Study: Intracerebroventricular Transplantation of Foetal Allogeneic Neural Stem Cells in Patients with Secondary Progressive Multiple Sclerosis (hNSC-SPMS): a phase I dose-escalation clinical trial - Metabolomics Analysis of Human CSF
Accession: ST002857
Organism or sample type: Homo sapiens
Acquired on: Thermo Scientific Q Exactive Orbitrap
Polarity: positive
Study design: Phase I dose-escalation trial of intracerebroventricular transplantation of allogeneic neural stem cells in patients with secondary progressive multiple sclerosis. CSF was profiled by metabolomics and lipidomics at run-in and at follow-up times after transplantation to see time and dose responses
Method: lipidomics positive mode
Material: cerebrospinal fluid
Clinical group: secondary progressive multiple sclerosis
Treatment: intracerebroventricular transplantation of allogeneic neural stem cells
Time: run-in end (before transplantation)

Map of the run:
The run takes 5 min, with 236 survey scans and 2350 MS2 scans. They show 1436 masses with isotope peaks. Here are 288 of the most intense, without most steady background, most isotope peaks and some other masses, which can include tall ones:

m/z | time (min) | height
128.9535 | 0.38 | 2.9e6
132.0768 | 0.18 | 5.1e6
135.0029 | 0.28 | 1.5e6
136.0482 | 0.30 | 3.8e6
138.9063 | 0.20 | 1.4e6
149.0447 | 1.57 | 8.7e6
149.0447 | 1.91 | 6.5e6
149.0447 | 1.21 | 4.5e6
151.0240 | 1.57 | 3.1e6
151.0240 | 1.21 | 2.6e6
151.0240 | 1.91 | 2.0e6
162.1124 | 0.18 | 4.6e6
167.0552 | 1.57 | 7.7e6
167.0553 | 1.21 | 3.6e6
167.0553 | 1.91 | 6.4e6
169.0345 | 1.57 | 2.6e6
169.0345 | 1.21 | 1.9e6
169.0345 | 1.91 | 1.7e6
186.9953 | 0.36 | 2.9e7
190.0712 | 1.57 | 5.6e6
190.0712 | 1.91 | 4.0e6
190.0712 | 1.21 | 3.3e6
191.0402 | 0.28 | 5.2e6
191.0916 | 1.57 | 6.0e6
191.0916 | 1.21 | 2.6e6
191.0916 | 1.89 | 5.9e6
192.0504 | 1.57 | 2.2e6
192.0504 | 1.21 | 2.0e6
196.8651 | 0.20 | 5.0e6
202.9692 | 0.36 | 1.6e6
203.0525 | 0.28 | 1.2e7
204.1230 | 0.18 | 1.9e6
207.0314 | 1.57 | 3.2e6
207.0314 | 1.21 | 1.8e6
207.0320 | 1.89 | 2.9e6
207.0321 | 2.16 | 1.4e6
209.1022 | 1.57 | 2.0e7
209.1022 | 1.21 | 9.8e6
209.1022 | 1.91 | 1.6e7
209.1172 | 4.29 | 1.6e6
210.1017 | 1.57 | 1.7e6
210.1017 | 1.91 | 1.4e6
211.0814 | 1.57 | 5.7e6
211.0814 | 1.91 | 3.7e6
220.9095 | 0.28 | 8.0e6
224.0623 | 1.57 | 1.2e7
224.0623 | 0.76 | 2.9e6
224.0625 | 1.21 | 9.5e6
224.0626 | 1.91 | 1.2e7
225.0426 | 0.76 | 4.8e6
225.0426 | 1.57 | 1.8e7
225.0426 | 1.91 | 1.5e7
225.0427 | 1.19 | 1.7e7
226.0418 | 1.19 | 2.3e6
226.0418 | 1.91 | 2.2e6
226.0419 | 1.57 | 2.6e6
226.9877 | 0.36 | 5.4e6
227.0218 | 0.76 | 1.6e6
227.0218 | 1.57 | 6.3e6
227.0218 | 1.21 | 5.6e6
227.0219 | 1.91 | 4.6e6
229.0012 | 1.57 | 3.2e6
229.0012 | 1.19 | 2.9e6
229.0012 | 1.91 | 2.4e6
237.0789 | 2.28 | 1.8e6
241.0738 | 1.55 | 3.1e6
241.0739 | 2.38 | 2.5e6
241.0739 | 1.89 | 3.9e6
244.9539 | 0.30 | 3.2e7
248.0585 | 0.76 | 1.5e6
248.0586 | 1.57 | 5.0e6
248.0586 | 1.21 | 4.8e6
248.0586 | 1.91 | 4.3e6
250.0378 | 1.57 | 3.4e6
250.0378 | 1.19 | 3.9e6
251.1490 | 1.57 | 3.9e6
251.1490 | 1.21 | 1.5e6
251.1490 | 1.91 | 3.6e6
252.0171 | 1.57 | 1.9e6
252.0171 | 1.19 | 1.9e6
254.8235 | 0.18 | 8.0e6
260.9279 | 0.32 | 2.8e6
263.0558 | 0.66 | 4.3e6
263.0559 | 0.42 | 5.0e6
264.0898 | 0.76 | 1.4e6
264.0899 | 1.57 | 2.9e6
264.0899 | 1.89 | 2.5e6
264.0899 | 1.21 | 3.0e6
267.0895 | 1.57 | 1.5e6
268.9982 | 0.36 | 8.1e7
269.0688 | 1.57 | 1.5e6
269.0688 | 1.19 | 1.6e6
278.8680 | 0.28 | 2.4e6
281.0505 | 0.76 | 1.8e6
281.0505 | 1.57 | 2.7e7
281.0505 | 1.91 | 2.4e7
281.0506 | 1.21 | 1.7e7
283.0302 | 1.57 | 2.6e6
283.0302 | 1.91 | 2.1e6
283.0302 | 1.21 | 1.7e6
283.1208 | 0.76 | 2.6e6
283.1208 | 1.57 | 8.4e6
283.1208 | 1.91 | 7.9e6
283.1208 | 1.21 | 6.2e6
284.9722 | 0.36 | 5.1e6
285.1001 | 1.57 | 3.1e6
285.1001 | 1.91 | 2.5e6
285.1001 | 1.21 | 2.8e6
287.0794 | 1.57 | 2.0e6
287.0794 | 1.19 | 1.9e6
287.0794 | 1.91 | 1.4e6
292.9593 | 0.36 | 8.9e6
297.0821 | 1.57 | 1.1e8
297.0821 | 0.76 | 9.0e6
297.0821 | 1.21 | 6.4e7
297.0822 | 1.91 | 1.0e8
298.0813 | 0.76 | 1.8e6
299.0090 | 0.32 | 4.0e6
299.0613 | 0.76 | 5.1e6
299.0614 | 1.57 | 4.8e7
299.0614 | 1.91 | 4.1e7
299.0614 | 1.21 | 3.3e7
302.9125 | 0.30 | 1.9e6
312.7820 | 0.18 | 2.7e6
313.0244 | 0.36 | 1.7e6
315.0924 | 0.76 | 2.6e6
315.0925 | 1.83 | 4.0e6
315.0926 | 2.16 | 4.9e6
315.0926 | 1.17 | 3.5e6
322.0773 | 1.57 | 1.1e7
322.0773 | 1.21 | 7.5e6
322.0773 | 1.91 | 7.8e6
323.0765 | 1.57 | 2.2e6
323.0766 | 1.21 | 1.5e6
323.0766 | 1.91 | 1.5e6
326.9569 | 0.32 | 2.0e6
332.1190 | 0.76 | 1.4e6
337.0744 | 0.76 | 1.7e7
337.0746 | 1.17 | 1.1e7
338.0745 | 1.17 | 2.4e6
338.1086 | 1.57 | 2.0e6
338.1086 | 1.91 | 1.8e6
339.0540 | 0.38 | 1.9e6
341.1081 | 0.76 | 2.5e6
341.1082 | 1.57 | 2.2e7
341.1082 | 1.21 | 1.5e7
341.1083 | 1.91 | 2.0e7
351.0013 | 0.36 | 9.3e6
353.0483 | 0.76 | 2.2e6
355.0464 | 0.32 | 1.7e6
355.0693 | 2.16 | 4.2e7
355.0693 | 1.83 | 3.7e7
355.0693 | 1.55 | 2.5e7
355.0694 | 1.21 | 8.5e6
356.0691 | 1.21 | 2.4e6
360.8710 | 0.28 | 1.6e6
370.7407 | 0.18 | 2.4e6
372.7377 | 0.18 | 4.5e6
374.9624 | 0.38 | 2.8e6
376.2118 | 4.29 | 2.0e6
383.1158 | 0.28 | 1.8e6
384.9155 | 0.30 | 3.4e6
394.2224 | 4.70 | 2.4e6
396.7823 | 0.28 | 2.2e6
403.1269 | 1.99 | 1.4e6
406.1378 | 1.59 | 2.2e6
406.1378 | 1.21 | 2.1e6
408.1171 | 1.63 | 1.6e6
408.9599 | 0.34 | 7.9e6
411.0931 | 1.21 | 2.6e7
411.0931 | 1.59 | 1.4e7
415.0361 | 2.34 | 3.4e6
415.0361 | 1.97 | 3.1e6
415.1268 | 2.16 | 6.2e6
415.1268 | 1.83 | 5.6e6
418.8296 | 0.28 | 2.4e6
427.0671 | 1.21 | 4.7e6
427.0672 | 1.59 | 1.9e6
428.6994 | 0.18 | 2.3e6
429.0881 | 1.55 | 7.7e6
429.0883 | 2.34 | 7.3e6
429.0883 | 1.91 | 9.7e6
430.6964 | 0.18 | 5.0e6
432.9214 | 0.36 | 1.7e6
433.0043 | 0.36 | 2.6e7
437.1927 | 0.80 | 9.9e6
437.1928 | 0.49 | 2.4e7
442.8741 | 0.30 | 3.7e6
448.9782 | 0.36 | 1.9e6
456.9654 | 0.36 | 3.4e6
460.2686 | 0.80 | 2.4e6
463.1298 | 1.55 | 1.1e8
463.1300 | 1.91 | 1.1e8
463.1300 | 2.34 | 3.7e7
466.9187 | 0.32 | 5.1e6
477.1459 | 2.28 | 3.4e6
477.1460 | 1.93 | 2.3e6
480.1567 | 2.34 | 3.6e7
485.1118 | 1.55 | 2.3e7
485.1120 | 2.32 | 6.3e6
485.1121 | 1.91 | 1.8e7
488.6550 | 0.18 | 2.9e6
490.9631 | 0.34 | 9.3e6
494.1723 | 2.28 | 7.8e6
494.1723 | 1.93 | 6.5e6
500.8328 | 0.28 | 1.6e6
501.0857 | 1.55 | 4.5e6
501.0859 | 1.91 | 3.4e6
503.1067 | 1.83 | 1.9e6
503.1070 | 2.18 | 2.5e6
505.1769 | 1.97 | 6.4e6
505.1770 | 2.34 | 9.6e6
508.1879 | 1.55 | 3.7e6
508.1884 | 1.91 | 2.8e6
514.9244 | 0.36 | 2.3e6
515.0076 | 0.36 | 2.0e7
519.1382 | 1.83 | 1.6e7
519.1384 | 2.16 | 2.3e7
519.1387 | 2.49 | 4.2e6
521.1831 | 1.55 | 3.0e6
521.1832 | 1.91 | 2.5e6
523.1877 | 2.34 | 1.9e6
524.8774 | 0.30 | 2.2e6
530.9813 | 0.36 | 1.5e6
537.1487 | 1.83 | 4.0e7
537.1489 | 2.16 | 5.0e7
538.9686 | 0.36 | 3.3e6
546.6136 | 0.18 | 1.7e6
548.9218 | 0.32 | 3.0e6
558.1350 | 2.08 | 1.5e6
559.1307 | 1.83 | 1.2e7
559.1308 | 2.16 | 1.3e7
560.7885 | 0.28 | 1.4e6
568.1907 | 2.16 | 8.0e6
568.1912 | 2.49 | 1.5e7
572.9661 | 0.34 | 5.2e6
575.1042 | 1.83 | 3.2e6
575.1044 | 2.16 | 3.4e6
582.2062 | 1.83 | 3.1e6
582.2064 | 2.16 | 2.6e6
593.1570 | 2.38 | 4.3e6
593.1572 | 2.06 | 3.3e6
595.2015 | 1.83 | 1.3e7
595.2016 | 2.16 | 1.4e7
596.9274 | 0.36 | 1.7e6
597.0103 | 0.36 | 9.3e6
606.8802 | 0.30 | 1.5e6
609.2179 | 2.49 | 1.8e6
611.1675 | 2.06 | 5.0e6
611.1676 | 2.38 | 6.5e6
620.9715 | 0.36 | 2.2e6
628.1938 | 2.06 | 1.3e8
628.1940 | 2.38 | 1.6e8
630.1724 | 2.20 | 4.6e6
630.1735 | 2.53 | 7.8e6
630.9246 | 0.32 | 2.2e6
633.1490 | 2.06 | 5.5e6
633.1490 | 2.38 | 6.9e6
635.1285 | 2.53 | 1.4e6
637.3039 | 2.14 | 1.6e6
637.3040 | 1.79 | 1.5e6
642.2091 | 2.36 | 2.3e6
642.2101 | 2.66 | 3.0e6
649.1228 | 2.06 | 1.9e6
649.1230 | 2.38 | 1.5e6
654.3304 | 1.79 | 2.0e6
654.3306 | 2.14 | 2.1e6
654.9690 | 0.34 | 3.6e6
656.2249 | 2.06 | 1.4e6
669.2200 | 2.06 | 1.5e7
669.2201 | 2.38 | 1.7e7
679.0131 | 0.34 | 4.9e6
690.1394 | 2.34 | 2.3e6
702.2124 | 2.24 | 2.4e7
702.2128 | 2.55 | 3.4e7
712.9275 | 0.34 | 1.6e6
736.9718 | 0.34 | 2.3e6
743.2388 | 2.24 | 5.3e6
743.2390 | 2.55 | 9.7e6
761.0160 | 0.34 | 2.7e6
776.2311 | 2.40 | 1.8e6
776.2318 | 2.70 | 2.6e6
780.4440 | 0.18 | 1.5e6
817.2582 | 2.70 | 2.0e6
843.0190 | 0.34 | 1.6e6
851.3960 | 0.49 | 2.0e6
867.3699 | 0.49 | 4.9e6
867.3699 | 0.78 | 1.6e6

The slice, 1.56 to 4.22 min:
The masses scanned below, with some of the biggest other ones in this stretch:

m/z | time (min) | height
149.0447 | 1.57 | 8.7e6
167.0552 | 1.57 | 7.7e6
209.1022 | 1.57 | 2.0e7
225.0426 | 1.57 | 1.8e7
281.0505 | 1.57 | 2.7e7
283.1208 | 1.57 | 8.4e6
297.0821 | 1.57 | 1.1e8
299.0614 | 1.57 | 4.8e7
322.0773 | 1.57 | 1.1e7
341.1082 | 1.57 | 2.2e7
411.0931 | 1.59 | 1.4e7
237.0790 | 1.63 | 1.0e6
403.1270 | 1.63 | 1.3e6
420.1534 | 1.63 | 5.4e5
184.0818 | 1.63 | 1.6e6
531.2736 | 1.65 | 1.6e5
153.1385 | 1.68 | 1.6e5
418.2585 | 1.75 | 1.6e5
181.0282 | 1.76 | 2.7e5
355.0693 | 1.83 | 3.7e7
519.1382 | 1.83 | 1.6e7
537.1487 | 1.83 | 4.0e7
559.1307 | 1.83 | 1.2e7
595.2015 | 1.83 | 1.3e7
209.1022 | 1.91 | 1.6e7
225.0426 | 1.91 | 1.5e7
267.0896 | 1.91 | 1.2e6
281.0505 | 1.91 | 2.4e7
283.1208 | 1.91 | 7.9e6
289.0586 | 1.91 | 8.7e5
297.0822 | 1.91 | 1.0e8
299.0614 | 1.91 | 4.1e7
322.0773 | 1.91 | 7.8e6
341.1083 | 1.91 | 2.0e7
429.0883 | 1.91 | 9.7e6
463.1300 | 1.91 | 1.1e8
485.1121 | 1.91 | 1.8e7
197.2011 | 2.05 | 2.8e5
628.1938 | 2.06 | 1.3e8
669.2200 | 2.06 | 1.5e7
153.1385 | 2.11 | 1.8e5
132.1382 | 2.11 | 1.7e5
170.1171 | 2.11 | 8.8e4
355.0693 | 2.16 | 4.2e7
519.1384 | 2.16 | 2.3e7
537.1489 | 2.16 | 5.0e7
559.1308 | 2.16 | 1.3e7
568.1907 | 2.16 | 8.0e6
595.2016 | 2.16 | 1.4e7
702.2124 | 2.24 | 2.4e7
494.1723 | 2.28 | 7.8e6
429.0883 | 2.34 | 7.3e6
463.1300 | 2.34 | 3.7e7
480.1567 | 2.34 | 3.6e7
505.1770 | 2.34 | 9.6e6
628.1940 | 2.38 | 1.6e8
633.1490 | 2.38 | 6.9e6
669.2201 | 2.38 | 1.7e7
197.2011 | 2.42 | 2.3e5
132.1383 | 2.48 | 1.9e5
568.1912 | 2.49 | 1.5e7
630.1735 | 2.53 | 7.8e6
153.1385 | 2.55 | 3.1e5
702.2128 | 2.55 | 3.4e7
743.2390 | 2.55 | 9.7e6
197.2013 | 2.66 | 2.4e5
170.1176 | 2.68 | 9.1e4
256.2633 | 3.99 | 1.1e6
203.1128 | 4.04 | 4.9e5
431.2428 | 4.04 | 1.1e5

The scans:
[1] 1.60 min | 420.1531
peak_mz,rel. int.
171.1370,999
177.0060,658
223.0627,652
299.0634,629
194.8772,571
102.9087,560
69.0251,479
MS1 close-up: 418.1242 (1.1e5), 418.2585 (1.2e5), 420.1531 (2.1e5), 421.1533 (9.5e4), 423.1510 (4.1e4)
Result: Best ion formula, uncertain: C21H23N3NaO5+. This scan alone may not settle the call. Confidence 0.82.
Annotated peaks:
  299.0634 = C13H12N2NaO5+ loss of C8H11N
  223.0627 = C14H9NO2+•
Ranked candidates for C21H23N3O5 [M+Na]+:
  Abexinostat, CN(C)Cc1c(C(=O)NCCOc2ccc(C(=O)NO)cc2)oc2ccccc12: 10%
  not listed: 90%

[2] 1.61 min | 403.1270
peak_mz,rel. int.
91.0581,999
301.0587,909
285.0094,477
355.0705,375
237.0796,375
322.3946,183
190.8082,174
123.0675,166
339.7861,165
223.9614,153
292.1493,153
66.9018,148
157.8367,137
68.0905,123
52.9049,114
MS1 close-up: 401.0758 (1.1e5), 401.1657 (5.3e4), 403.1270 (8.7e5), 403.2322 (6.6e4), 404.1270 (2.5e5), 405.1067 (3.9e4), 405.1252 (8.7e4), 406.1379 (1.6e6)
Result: Best ion formula, uncertain: C21H20N2NaO5+. Another ion of the same compound would help confirm this. Much of the strong signal is not assigned to this ion.

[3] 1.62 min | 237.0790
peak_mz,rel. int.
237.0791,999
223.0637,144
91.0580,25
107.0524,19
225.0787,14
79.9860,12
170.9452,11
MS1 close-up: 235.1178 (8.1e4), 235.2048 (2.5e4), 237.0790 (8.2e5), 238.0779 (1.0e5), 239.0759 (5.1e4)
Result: Appears at about the same time as scan 2, whose fragments include this mass, so it may be a piece broken off in the ion source. From this scan alone: Reads as siloxane background ion. Confidence 0.95.

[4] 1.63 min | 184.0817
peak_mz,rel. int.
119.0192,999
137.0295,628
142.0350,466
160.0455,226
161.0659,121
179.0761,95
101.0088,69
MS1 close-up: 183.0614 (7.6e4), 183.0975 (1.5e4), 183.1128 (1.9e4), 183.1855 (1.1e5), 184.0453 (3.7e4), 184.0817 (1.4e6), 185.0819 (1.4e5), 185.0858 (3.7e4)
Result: Likely magnesium adduct ion: MgC7H14NO3+. Confidence 0.67.

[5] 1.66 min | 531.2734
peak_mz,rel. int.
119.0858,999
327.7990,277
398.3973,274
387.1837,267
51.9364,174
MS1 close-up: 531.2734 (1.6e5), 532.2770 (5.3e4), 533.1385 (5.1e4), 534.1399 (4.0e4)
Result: Best ion formula, uncertain: C33H39O6+. This scan alone may not settle the call. Confidence 0.70.
Annotated peaks:
  387.1837 = C22H27O6+ loss of C11H12
  119.0858 = C9H11+

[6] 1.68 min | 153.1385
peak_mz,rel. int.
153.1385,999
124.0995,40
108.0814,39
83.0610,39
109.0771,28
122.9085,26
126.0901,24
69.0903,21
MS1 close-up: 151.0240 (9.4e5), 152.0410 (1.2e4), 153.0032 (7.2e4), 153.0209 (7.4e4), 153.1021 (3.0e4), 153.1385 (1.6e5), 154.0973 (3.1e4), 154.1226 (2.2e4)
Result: Best ion formula, uncertain: C9H17N2+. Confidence 0.84. The spectrum may be mixed.
Annotated peaks:
  153.1385 = C9H17N2+ (precursor)
  109.0771 = C6H9N2+ loss of C3H8
  108.0814 = C7H10N+ loss of C2H7N
  83.0610 = C4H7N2+ loss of C5H10

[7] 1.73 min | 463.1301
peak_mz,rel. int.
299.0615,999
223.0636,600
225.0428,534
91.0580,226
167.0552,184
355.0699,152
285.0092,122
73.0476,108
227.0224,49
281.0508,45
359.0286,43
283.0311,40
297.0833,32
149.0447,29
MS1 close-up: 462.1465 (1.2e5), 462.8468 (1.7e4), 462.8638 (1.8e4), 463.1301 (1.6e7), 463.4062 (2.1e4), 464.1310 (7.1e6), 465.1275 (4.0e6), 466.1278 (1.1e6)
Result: Reads as siloxane background ion. Confidence 0.90.

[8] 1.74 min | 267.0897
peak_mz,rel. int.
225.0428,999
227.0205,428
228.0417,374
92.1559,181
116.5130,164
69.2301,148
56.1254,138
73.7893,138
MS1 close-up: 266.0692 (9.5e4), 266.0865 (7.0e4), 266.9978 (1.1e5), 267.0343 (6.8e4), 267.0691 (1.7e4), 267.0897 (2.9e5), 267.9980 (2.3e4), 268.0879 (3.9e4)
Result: Reads as siloxane background ion. Confidence 0.95.

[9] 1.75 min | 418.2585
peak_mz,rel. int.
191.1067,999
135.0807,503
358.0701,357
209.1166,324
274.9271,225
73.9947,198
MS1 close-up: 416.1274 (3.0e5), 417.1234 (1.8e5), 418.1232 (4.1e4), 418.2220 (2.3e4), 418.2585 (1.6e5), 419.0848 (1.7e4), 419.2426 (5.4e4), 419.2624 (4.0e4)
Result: Ion C24H36NO5+, likely [M+NH4]+ of C24H32O5; structure open. Confidence 0.92. Class: Benzene and substituted derivatives. This scan alone may not settle the call.
Annotated peaks:
  191.1067 = C12H15O2+
  135.0807 = C9H11O+
Ranked candidates for C24H32O5 [M+NH4]+:
  CCCOCC(O)COc1ccc(C(C)(C)c2ccc(OCC3CO3)cc2)cc1: 24%
  CC(C)OCC(O)COc1ccc(C(C)(C)c2ccc(OCC3CO3)cc2)cc1 (in silico): 14%
  not listed: 62%

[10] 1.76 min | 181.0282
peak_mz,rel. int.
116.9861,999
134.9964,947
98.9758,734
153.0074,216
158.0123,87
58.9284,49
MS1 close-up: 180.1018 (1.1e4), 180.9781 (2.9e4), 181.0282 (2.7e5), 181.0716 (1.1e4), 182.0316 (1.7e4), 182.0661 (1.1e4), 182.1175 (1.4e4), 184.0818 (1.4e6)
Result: Likely calcium adduct ion: CaC6H9N2O2+. Confidence 0.89.

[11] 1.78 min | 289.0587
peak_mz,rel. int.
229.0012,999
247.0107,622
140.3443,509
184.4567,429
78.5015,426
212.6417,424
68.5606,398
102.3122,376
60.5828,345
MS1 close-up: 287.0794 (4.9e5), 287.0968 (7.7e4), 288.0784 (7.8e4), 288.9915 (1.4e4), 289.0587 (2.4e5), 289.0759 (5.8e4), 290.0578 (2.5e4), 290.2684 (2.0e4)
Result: Best ion formula, uncertain: C11H14ClN2O5+. Much of the strong signal is not assigned to this ion.

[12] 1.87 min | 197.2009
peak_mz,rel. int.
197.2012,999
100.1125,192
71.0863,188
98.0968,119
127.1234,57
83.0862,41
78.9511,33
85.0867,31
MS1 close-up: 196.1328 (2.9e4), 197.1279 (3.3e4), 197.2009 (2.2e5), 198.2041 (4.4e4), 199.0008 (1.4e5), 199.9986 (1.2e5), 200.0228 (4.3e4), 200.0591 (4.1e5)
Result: Ion formula C12H25N2+; adduct and structure open. Confidence 0.99.
Annotated peaks:
  197.2012 = C12H25N2+ (precursor)
  127.1234 = C7H15N2+ loss of C5H10
  100.1125 = C6H14N+ loss of C6H11N
  98.0968 = C6H12N+ loss of C6H13N
  83.0862 = C6H11+ loss of C6H14N2
  71.0863 = C5H11+ loss of C7H14N2

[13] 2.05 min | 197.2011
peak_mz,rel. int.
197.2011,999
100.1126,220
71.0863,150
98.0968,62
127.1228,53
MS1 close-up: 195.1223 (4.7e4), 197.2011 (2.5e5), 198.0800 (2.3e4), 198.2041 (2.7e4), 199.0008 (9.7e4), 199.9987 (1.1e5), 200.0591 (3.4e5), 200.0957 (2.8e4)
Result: Ion formula C12H25N2+; adduct and structure open. Confidence 0.99.
Annotated peaks:
  197.2011 = C12H25N2+ (precursor)
  127.1228 = C7H15N2+ loss of C5H10
  100.1126 = C6H14N+ loss of C6H11N
  98.0968 = C6H12N+ loss of C6H13N
  71.0863 = C5H11+ loss of C7H14N2

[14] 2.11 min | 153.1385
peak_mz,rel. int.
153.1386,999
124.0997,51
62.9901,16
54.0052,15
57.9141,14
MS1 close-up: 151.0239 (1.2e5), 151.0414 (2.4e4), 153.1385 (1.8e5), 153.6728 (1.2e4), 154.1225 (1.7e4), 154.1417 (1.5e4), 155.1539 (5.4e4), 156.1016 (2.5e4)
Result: Ion formula C9H17N2+; adduct and structure open. Confidence 0.92.

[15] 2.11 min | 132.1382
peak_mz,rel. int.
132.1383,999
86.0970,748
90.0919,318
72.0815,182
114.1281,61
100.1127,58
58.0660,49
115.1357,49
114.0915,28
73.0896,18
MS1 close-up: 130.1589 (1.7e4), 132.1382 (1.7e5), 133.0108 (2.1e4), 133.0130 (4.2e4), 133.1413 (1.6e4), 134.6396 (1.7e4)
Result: Ion formula C7H18NO+; adduct and structure open. Confidence 1.00. Class: Organonitrogen compounds.
Annotated peaks:
  132.1383 = C7H18NO+ (precursor)
  114.1281 = C7H16N+ loss of H2O
  100.1127 = C6H14N+ loss of CH4O
  90.0919 = C4H12NO+ loss of C3H6
  86.0970 = C5H12N+ loss of C2H6O
  72.0815 = C4H10N+ loss of C3H8O
  58.0660 = C3H8N+ loss of C4H10O

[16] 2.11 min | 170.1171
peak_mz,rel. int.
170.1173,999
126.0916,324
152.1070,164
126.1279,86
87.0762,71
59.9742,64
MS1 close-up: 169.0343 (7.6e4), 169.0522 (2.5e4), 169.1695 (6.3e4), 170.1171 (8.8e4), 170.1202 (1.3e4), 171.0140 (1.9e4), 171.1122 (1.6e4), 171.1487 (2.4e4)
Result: Ion formula C9H16NO2+; adduct and structure open. Confidence 0.92.
Annotated peaks:
  170.1173 = C9H16NO2+ (precursor)
  152.1070 = C9H14NO+ loss of H2O
  126.1279 = C8H16N+ loss of CO2
  126.0916 = C7H12NO+ loss of C2H4O

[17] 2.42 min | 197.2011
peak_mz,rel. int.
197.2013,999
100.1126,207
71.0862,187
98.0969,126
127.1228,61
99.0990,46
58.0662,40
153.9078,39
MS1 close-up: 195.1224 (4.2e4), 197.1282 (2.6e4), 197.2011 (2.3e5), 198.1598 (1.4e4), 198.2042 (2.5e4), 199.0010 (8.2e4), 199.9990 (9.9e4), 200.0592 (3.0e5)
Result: Ion formula C12H25N2+; adduct and structure open. Confidence 0.99.
Annotated peaks:
  197.2013 = C12H25N2+ (precursor)
  127.1228 = C7H15N2+ loss of C5H10
  100.1126 = C6H14N+ loss of C6H11N
  98.0969 = C6H12N+ loss of C6H13N
  71.0862 = C5H11+ loss of C7H14N2
  58.0662 = C3H8N+ loss of C9H17N

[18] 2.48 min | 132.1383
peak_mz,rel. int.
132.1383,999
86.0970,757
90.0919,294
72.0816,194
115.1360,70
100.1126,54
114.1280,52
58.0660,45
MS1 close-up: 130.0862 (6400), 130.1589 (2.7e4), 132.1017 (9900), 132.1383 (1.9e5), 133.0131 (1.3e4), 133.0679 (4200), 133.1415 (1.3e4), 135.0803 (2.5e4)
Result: Ion formula C7H18NO+; adduct and structure open. Confidence 1.00. Class: Organonitrogen compounds.
Annotated peaks:
  132.1383 = C7H18NO+ (precursor)
  114.1280 = C7H16N+ loss of H2O
  100.1126 = C6H14N+ loss of CH4O
  90.0919 = C4H12NO+ loss of C3H6
  86.0970 = C5H12N+ loss of C2H6O
  72.0816 = C4H10N+ loss of C3H8O
  58.0660 = C3H8N+ loss of C4H10O

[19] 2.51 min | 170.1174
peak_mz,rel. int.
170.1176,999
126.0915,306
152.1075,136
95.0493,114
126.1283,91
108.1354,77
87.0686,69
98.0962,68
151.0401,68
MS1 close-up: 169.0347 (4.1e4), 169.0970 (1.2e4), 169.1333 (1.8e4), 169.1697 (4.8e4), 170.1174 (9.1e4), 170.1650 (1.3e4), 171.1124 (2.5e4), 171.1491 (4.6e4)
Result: Ion formula C9H16NO2+; adduct and structure open. Confidence 1.00.
Annotated peaks:
  170.1176 = C9H16NO2+ (precursor)
  152.1075 = C9H14NO+ loss of H2O
  126.1283 = C8H16N+ loss of CO2
  126.0915 = C7H12NO+ loss of C2H4O
  98.0962 = C6H12N+ loss of C3H4O2
  95.0493 = C6H7O+ loss of C3H9NO

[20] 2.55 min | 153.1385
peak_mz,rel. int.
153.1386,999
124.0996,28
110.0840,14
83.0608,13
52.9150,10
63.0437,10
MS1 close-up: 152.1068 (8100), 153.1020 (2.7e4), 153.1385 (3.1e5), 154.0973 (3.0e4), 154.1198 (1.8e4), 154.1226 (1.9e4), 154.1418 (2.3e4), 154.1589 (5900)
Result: Ion formula C9H17N2+; adduct and structure open. Confidence 0.96.
Annotated peaks:
  153.1386 = C9H17N2+ (precursor)
  83.0608 = C4H7N2+ loss of C5H10

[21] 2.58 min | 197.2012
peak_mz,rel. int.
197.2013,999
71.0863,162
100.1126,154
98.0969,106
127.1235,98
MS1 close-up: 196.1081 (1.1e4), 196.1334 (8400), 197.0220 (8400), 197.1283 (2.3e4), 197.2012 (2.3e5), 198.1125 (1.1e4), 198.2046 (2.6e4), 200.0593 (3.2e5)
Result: Ion formula C12H25N2+; adduct and structure open. Confidence 0.99.
Annotated peaks:
  197.2013 = C12H25N2+ (precursor)
  127.1235 = C7H15N2+ loss of C5H10
  100.1126 = C6H14N+ loss of C6H11N
  98.0969 = C6H12N+ loss of C6H13N
  71.0863 = C5H11+ loss of C7H14N2

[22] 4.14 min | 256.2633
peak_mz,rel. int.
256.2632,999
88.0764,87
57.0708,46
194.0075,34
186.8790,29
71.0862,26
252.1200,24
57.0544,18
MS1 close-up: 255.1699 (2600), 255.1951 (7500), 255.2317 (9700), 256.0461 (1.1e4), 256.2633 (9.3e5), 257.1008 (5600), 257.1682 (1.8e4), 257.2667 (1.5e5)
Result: Ion C16H34NO+, likely [M+H]+ of C16H33NO; structure open. Confidence 0.75.
Annotated peaks:
  256.2632 = C16H34NO+ (precursor)
  88.0764 = C4H10NO+ loss of C12H24
  71.0862 = C5H11+ loss of C11H23NO
  57.0708 = C4H9+ loss of C12H25NO
Ranked candidates for C16H33NO [M+H]+:
  4-Dodecylmorpholine, CCCCCCCCCCCCN1CCOCC1: 36%
  not listed: 64%

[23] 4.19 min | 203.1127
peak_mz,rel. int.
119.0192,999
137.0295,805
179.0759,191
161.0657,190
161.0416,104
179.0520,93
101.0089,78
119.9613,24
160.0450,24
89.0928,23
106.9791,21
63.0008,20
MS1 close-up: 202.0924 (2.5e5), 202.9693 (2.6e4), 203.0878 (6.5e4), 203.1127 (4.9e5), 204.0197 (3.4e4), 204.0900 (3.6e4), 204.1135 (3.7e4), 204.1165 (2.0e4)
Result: Likely magnesium adduct ion: MgC8H19O4+. Confidence 0.80.

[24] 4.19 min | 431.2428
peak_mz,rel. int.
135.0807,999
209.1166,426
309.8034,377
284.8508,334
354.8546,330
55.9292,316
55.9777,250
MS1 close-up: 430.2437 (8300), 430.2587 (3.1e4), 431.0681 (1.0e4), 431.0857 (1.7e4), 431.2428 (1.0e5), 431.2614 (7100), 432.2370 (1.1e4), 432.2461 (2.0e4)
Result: Best ion formula, uncertain: C25H35O6+. This scan alone may not settle the call. Much of the strong signal is not assigned to this ion.

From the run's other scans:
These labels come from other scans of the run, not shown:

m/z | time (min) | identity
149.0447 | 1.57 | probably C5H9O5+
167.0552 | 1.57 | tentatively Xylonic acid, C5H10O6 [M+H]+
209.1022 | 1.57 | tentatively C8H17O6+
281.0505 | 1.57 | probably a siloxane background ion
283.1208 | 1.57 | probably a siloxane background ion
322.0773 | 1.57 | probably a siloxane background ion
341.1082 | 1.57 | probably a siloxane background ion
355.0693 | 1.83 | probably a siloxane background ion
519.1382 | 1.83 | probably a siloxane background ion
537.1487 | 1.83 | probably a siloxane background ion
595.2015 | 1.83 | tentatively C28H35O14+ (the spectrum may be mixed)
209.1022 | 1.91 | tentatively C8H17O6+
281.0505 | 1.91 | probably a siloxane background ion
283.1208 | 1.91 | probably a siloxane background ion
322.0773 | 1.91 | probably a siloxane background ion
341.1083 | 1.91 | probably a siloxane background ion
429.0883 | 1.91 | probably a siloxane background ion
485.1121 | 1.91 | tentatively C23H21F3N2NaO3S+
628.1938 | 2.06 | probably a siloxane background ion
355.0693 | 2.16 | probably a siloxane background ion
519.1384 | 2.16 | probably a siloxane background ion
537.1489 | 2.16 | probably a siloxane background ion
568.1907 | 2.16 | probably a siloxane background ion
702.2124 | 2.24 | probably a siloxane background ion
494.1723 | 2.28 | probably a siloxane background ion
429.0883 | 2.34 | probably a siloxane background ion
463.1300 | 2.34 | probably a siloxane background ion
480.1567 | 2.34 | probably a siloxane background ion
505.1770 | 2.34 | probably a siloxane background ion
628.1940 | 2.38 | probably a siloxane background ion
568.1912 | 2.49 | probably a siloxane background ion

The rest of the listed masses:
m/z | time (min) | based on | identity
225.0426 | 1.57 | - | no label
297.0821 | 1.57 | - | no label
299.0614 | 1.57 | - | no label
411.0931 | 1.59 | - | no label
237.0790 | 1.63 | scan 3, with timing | probably an in-source fragment of the molecule that gives 403.1270 (tentatively C21H20N2NaO5+)
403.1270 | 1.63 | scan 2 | tentatively C21H20N2NaO5+ (the spectrum may be mixed)
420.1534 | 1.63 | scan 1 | tentatively C21H23N3NaO5+
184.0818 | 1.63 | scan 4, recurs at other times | probably a magnesium adduct ion (perhaps background, or a peak's tail)
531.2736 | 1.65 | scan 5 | tentatively C33H39O6+
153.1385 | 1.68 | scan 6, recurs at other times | tentatively C9H17N2+ (the spectrum may be mixed) (perhaps background, or a peak's tail)
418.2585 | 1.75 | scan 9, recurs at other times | probably C24H32O5 [M+NH4]+ (perhaps background, or a peak's tail)
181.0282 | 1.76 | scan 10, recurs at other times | probably a calcium adduct ion (perhaps background, or a peak's tail)
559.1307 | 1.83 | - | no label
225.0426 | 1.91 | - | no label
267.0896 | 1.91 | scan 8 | probably a siloxane background ion
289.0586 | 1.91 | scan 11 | tentatively C11H14ClN2O5+ (the spectrum may be mixed)
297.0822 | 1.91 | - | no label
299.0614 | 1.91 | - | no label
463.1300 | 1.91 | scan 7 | probably a siloxane background ion
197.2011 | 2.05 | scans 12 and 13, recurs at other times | C12H25N2+ (perhaps background, or a peak's tail)
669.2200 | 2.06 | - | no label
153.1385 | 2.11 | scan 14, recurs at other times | C9H17N2+ (perhaps background, or a peak's tail)
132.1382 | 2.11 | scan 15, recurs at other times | C7H18NO+ (perhaps background, or a peak's tail)
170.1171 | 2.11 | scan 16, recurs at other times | C9H16NO2+ (perhaps background, or a peak's tail)
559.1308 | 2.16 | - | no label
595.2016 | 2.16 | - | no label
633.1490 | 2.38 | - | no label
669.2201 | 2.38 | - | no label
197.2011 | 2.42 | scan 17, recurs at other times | C12H25N2+ (perhaps background, or a peak's tail)
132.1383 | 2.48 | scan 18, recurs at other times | C7H18NO+ (perhaps background, or a peak's tail)
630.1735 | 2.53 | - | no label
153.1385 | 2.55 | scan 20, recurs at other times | C9H17N2+ (perhaps background, or a peak's tail)
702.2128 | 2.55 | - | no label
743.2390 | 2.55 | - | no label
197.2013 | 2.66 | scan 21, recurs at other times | C12H25N2+ (perhaps background, or a peak's tail)
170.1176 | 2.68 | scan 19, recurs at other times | C9H16NO2+ (perhaps background, or a peak's tail)
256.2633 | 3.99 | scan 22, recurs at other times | probably C16H33NO [M+H]+ (perhaps background, or a peak's tail)
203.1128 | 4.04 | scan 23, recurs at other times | probably a magnesium adduct ion (perhaps background, or a peak's tail)
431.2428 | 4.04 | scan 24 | tentatively C25H35O6+ (the spectrum may be mixed)